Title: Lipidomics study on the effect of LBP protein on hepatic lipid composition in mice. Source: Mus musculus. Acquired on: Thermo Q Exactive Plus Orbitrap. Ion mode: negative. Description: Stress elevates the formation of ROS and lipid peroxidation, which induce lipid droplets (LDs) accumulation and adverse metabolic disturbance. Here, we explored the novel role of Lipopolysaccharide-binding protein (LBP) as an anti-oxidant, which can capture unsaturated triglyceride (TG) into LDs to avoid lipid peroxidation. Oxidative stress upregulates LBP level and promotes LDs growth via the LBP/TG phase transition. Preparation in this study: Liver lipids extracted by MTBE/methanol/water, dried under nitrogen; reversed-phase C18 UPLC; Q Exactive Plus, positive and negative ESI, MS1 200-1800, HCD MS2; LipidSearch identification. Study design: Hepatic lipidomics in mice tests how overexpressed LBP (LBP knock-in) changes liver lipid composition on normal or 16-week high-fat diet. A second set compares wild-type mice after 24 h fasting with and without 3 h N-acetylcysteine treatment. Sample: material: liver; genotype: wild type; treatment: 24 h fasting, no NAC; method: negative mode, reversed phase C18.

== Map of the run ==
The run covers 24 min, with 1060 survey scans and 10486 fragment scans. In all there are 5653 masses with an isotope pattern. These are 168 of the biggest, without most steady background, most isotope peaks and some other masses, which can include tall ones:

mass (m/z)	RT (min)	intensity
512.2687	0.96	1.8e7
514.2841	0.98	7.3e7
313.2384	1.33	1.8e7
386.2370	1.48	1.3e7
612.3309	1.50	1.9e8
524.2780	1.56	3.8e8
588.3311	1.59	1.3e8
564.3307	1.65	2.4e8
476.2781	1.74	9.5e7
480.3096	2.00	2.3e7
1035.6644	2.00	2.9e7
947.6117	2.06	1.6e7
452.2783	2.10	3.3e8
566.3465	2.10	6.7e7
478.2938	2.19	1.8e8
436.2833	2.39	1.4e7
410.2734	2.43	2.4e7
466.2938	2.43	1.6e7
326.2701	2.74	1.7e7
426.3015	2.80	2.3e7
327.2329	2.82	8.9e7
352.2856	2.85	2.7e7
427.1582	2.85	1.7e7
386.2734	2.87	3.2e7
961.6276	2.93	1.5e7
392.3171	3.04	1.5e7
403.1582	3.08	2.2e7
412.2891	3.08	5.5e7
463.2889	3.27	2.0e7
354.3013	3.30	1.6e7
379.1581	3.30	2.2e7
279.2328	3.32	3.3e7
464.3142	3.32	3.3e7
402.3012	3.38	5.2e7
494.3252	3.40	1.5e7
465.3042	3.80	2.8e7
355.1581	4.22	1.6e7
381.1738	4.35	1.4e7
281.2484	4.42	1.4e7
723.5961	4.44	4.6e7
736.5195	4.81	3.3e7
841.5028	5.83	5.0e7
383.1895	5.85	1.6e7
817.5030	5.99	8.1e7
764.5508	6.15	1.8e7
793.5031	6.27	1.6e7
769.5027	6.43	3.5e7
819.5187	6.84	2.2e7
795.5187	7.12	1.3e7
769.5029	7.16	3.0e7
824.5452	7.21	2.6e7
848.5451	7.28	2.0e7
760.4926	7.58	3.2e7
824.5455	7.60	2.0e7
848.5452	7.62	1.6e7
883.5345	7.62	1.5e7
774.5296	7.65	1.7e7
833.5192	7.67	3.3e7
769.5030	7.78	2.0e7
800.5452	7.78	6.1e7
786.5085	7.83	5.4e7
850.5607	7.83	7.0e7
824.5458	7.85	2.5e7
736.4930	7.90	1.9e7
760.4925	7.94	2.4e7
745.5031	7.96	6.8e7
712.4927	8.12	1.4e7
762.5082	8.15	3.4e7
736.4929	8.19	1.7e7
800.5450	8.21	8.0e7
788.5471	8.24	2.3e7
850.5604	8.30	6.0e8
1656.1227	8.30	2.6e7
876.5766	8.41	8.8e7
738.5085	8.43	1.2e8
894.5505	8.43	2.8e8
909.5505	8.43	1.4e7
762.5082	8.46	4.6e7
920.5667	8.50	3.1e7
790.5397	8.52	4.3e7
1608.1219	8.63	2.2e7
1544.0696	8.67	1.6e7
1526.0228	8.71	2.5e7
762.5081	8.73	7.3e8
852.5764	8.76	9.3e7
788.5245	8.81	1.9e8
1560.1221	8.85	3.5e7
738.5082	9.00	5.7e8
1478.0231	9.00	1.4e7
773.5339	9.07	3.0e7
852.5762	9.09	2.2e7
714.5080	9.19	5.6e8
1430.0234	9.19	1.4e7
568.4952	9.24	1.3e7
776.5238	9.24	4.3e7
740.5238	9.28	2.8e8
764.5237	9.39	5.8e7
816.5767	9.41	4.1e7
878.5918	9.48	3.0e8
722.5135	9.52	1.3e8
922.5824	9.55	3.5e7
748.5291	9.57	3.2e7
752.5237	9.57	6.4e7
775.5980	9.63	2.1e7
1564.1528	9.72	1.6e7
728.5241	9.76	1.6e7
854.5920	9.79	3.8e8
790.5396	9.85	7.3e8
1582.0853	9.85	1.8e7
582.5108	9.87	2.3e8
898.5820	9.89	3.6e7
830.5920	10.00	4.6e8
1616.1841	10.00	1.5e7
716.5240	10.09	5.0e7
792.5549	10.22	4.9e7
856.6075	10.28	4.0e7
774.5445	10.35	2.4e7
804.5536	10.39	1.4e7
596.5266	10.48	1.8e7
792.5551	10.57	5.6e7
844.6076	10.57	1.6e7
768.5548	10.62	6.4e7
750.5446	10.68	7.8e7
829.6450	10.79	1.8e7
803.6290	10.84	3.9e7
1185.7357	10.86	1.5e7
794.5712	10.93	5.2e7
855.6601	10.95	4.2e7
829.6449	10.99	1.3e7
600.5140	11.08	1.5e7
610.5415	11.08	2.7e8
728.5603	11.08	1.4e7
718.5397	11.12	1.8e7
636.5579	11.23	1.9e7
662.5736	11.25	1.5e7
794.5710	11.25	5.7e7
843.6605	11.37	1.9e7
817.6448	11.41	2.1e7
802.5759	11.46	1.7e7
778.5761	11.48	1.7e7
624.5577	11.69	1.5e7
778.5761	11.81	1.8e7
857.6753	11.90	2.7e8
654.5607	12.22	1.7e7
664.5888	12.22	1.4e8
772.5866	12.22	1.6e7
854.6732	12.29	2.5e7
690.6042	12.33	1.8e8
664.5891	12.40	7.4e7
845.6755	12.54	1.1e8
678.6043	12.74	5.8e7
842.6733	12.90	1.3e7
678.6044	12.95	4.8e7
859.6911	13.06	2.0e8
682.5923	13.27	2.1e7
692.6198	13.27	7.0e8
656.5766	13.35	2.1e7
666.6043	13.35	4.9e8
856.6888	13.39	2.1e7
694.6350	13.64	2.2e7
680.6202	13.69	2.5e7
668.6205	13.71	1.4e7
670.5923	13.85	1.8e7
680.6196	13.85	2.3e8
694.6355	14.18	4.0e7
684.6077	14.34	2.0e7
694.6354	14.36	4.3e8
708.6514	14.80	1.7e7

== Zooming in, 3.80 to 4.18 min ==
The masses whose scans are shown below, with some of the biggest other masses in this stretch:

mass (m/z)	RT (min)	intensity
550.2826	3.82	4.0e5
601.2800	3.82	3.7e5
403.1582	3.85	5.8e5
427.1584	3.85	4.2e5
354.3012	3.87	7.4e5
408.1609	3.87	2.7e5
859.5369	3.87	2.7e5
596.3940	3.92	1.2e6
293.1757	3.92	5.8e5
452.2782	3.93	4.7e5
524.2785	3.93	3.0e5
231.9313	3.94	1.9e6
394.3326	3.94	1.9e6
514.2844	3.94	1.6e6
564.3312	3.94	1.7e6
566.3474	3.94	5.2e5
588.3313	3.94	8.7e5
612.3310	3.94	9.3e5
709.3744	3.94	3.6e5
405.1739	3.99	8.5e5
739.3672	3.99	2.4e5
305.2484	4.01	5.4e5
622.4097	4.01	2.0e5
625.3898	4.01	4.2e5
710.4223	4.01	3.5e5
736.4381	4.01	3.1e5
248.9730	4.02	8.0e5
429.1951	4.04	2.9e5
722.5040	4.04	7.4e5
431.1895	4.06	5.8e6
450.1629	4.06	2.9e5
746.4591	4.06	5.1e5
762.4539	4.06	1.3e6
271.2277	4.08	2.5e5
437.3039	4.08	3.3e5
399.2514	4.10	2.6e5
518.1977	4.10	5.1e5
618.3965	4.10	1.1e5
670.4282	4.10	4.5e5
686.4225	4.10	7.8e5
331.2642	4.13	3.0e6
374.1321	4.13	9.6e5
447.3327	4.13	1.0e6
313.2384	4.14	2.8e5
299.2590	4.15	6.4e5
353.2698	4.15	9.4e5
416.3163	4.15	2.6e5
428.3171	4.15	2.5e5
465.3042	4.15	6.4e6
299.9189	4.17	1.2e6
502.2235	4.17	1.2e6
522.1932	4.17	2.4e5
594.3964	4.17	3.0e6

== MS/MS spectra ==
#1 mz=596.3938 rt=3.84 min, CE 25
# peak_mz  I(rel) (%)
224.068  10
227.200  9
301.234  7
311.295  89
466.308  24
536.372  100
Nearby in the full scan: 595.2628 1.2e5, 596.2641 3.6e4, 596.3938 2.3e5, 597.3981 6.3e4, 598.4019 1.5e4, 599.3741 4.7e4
Lipid: LPC 20:0 (C28H58NO7P, [M+HCOO]-). The spectrum gives chain length, not branching or attachment site.
Peaks:
224.068 C7H15NO5P-
311.295 C20H39O2-
466.308 C26H45NO4P-
536.372 C27H55NO7P- (C2H4O2 lost)

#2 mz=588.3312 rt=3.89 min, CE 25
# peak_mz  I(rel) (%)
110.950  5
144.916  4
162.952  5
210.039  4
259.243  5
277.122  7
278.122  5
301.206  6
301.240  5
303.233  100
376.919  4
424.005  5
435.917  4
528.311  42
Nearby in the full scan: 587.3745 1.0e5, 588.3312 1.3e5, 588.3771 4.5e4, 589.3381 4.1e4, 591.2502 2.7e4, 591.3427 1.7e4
Level 3: LPC 20:4 | C28H50NO7P | [M+HCOO]-.
Peaks:
259.243 C19H31-
303.233 C20H31O2-

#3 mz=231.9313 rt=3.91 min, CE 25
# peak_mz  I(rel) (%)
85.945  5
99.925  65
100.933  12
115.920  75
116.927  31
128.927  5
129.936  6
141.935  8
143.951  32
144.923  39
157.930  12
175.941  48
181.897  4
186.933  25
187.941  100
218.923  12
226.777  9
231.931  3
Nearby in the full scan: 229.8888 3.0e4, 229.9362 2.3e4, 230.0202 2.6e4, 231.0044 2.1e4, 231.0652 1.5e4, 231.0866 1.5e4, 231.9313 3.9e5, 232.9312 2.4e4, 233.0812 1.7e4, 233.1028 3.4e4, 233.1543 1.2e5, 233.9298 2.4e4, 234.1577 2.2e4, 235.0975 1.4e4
Reads as inorganic or metal-containing ion.

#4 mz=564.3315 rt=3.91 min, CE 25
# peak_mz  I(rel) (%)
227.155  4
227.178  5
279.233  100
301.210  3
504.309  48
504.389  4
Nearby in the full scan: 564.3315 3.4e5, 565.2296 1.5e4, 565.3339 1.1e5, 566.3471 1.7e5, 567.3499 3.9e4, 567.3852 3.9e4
lysophosphatidylcholine; LPC 18:2; C26H50NO7P; [M+HCOO]-. The chain is known only by its carbons and double bonds.
Peaks:
279.233 C18H31O2-
504.309 C25H47NO7P- (C2H4O2 lost)

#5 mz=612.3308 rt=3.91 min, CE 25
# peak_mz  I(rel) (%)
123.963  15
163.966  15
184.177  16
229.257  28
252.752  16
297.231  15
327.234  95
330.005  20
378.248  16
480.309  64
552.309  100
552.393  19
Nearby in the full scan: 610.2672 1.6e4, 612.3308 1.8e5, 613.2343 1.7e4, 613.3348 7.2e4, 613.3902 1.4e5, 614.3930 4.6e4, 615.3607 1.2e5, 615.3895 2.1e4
LPC 22:6, C30H50NO7P, [M+HCOO]-; lysophosphatidylcholine by its class-specific fragments. The chain is known only by its carbons and double bonds.
Peaks:
480.309 C23H47NO7P- (C8H4O2 lost)
552.309 C29H47NO7P- (C2H4O2 lost)

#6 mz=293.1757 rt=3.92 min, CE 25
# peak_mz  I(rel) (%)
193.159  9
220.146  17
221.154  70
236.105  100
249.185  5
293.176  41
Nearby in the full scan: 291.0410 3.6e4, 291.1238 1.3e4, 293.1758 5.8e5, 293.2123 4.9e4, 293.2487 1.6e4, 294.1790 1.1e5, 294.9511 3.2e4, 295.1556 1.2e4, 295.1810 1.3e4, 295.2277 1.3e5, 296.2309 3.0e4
Composition C17H25O4-; not identified further.
Peaks:
193.159 C13H21O- (C4H4O3 lost)
220.146 C14H20O2-•
221.154 C14H21O2- (C3H4O2 lost)
236.105 C13H16O4-•
249.185 C16H25O2- (CO2 lost)
293.176 C17H25O4- (precursor)

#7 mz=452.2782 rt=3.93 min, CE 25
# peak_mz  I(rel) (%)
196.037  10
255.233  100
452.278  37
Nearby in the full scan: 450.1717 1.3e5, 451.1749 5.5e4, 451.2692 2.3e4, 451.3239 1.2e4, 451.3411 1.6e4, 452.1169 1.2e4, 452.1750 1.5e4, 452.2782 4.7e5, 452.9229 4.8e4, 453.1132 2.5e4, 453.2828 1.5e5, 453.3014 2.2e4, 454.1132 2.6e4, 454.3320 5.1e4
Level 3: LPE 16:0 | C21H44NO7P | [M-H]-.
Peaks:
196.037 C5H11NO5P-
255.233 C16H31O2- (C5H12NO5P lost)
452.278 C21H43NO7P- (precursor)

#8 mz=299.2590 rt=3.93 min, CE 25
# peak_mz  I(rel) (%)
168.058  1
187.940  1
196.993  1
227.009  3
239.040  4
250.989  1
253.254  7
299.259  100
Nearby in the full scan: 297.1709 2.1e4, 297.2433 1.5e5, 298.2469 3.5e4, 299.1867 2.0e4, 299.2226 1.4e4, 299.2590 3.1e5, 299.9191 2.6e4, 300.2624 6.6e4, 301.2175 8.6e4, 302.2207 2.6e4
Composition C18H35O3-; not identified further.

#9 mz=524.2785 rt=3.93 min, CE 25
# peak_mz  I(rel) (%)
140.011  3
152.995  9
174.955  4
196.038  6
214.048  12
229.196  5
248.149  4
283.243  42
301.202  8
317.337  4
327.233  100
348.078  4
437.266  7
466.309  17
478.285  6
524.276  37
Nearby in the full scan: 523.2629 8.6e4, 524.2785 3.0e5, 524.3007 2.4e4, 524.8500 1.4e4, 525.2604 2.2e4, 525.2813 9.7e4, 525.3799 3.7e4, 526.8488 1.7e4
lysophosphatidylethanolamine; LPE 22:6; C27H44NO7P; [M-H]-. The chain is known only by its carbons and double bonds.
Peaks:
152.995 C3H6O5P-
196.038 C5H11NO5P-
214.048 C5H13NO6P-
229.196 C17H25-
283.243 C21H31-
327.233 C22H31O2- (C5H12NO5P lost)
524.276 C27H43NO7P- (precursor)

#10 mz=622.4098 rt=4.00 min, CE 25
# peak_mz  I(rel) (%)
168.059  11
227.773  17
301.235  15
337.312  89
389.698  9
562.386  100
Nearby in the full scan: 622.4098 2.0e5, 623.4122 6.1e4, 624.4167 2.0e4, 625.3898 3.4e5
[M+HCOO]- of LPC 22:1, C30H60NO7P (rule-based lipid annotation). The chain is known only by its carbons and double bonds.
Peaks:
337.312 C22H41O2-
562.386 C29H57NO7P- (C2H4O2 lost)

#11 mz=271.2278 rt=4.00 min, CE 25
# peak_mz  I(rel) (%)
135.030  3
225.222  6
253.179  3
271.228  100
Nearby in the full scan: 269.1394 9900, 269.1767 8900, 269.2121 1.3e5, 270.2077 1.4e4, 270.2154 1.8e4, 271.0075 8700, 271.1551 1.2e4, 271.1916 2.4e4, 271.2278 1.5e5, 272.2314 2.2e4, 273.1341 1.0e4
Composition C16H31O3-; not identified further.

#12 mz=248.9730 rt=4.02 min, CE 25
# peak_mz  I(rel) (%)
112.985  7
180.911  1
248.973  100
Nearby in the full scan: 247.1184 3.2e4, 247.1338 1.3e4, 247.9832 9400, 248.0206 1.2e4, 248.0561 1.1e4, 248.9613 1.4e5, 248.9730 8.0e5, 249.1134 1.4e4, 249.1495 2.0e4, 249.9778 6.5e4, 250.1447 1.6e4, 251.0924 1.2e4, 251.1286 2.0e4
Reads as inorganic or metal-containing ion. This scan alone may not settle the call.

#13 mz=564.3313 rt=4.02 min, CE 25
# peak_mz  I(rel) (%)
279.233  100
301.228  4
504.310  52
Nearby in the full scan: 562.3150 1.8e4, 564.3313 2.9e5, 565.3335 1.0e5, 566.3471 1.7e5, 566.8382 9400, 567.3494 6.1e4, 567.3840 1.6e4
Fragments are those of a lysophosphatidylcholine. Mass fits LPC 18:2, C26H50NO7P, as [M+HCOO]-.
Peaks:
279.233 C18H31O2-
504.310 C25H47NO7P- (C2H4O2 lost)

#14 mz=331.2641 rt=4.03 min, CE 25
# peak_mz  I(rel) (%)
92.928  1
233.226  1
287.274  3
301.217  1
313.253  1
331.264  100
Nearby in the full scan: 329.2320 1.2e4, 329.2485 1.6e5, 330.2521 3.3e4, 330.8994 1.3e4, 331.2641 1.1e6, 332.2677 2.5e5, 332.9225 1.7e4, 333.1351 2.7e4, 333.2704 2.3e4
Composition C22H35O2-; not identified further. Class: Fatty Acyls.
Peaks:
287.274 C21H35- (CO2 lost)
301.217 C20H29O2- (C2H6 lost)
313.253 C22H33O- (H2O lost)
331.264 C22H35O2- (precursor)

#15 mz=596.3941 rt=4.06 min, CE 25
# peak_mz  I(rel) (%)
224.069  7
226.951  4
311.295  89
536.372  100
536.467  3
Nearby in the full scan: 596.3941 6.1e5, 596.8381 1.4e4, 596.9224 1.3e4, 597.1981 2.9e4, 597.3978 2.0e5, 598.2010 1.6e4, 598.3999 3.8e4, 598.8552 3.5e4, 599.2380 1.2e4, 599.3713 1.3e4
LPC 20:0, C28H58NO7P, [M+HCOO]-; lysophosphatidylcholine by its class-specific fragments. Branching and the place of the chain on the backbone are not determined.
Peaks:
224.069 C7H15NO5P-
311.295 C20H39O2-
536.372 C27H55NO7P- (C2H4O2 lost)

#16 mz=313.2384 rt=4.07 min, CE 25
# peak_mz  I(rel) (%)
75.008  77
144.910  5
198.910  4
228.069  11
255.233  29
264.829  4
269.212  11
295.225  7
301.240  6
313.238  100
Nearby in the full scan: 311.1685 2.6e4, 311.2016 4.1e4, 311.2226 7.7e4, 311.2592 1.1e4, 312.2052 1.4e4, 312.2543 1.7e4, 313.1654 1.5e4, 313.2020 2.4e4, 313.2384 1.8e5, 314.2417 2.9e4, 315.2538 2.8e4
Likely formula C18H34O4 ([M-H]-, ion C18H33O4-).

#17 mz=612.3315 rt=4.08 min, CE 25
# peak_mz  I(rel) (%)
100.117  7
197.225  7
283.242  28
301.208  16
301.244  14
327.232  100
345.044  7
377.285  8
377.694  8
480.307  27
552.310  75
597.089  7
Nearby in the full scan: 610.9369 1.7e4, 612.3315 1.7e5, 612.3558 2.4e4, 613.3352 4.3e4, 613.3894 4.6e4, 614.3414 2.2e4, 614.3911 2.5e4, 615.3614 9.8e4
Level 3: LPC 22:6 | C30H50NO7P | [M+HCOO]-.
Peaks:
283.242 C21H31-
327.232 C22H31O2-
377.285 C27H37O-
552.310 C29H47NO7P- (C2H4O2 lost)

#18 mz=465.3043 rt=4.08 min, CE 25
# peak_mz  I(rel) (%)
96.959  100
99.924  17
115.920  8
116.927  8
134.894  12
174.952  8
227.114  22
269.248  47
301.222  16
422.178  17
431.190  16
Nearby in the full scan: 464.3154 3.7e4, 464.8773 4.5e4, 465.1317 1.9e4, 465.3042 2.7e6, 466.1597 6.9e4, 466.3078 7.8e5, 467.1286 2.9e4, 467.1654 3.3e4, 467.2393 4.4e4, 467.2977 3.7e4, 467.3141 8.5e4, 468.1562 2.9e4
Best ion formula, uncertain: C27H45O4S-.

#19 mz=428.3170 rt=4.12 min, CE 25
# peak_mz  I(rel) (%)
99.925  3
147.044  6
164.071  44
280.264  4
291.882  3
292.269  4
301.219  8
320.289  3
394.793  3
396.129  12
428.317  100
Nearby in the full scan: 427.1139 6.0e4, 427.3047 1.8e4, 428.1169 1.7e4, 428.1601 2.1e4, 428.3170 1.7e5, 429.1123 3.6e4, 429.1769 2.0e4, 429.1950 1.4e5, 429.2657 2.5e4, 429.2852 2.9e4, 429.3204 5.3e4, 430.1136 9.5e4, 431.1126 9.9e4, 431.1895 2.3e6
A weak lead: FA 18:1 amide of phenylalanine, C27H43NO3, [M-H]-.
Peaks:
147.044 C9H7O2-
164.071 C9H10NO2-
280.264 C18H34NO- (C9H8O2 lost)
428.317 C27H42NO3- (precursor)

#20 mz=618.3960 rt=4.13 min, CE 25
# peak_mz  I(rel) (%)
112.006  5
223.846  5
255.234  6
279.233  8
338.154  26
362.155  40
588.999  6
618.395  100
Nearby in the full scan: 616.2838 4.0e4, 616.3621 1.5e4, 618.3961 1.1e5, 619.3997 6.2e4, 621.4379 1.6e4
Formula candidates: C42H52NO3- 0.35.

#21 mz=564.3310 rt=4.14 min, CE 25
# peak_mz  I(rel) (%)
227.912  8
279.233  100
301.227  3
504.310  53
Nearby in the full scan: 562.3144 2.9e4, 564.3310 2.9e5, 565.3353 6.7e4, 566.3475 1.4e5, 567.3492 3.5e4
[M+HCOO]- of LPC 18:2, C26H50NO7P (rule-based lipid annotation). The chain is known only by its carbons and double bonds.
Peaks:
279.233 C18H31O2-
504.310 C25H47NO7P- (C2H4O2 lost)

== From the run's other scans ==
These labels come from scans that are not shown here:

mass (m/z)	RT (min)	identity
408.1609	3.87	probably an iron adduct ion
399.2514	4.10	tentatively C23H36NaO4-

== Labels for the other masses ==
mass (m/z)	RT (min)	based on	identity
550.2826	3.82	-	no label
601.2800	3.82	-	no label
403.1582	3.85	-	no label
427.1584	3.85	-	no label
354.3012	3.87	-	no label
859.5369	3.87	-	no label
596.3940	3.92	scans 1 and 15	LPC 20:0, C28H58NO7P [M+HCOO]-
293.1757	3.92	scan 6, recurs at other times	C17H25O4- (perhaps background, or a peak's tail)
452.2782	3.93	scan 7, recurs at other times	LPE 16:0, C21H44NO7P [M-H]- (perhaps background, or a peak's tail)
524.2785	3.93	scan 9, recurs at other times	LPE 22:6, C27H44NO7P [M-H]- (perhaps background, or a peak's tail)
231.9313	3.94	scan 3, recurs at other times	probably an inorganic or metal-containing ion (perhaps background, or a peak's tail)
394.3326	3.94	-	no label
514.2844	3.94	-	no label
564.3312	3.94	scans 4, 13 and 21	LPC 18:2, C26H50NO7P [M+HCOO]-
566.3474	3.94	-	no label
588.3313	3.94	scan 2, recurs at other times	LPC 20:4, C28H50NO7P [M+HCOO]- (perhaps background, or a peak's tail)
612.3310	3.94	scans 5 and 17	LPC 22:6, C30H50NO7P [M+HCOO]-
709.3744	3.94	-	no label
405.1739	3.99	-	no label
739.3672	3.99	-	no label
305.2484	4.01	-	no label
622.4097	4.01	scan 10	LPC 22:1, C30H60NO7P [M+HCOO]-
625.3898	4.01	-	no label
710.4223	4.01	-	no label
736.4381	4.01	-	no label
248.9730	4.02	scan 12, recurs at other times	probably an inorganic or metal-containing ion (perhaps background, or a peak's tail)
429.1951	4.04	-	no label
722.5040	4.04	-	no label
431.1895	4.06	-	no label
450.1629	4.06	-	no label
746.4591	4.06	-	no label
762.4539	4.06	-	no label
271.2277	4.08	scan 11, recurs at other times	probably C16H31O3- (perhaps background, or a peak's tail)
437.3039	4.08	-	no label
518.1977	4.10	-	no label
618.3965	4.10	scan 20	no label
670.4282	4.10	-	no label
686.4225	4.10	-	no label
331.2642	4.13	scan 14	C22H35O2-
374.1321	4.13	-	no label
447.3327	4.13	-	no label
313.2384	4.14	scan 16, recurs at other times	probably C18H34O4 [M-H]- (perhaps background, or a peak's tail)
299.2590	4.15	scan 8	probably C18H35O3-
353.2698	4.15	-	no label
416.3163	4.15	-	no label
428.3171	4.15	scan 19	tentatively FA 18:1 amide of phenylalanine, C27H43NO3 [M-H]-
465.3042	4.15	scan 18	tentatively C27H45O4S-
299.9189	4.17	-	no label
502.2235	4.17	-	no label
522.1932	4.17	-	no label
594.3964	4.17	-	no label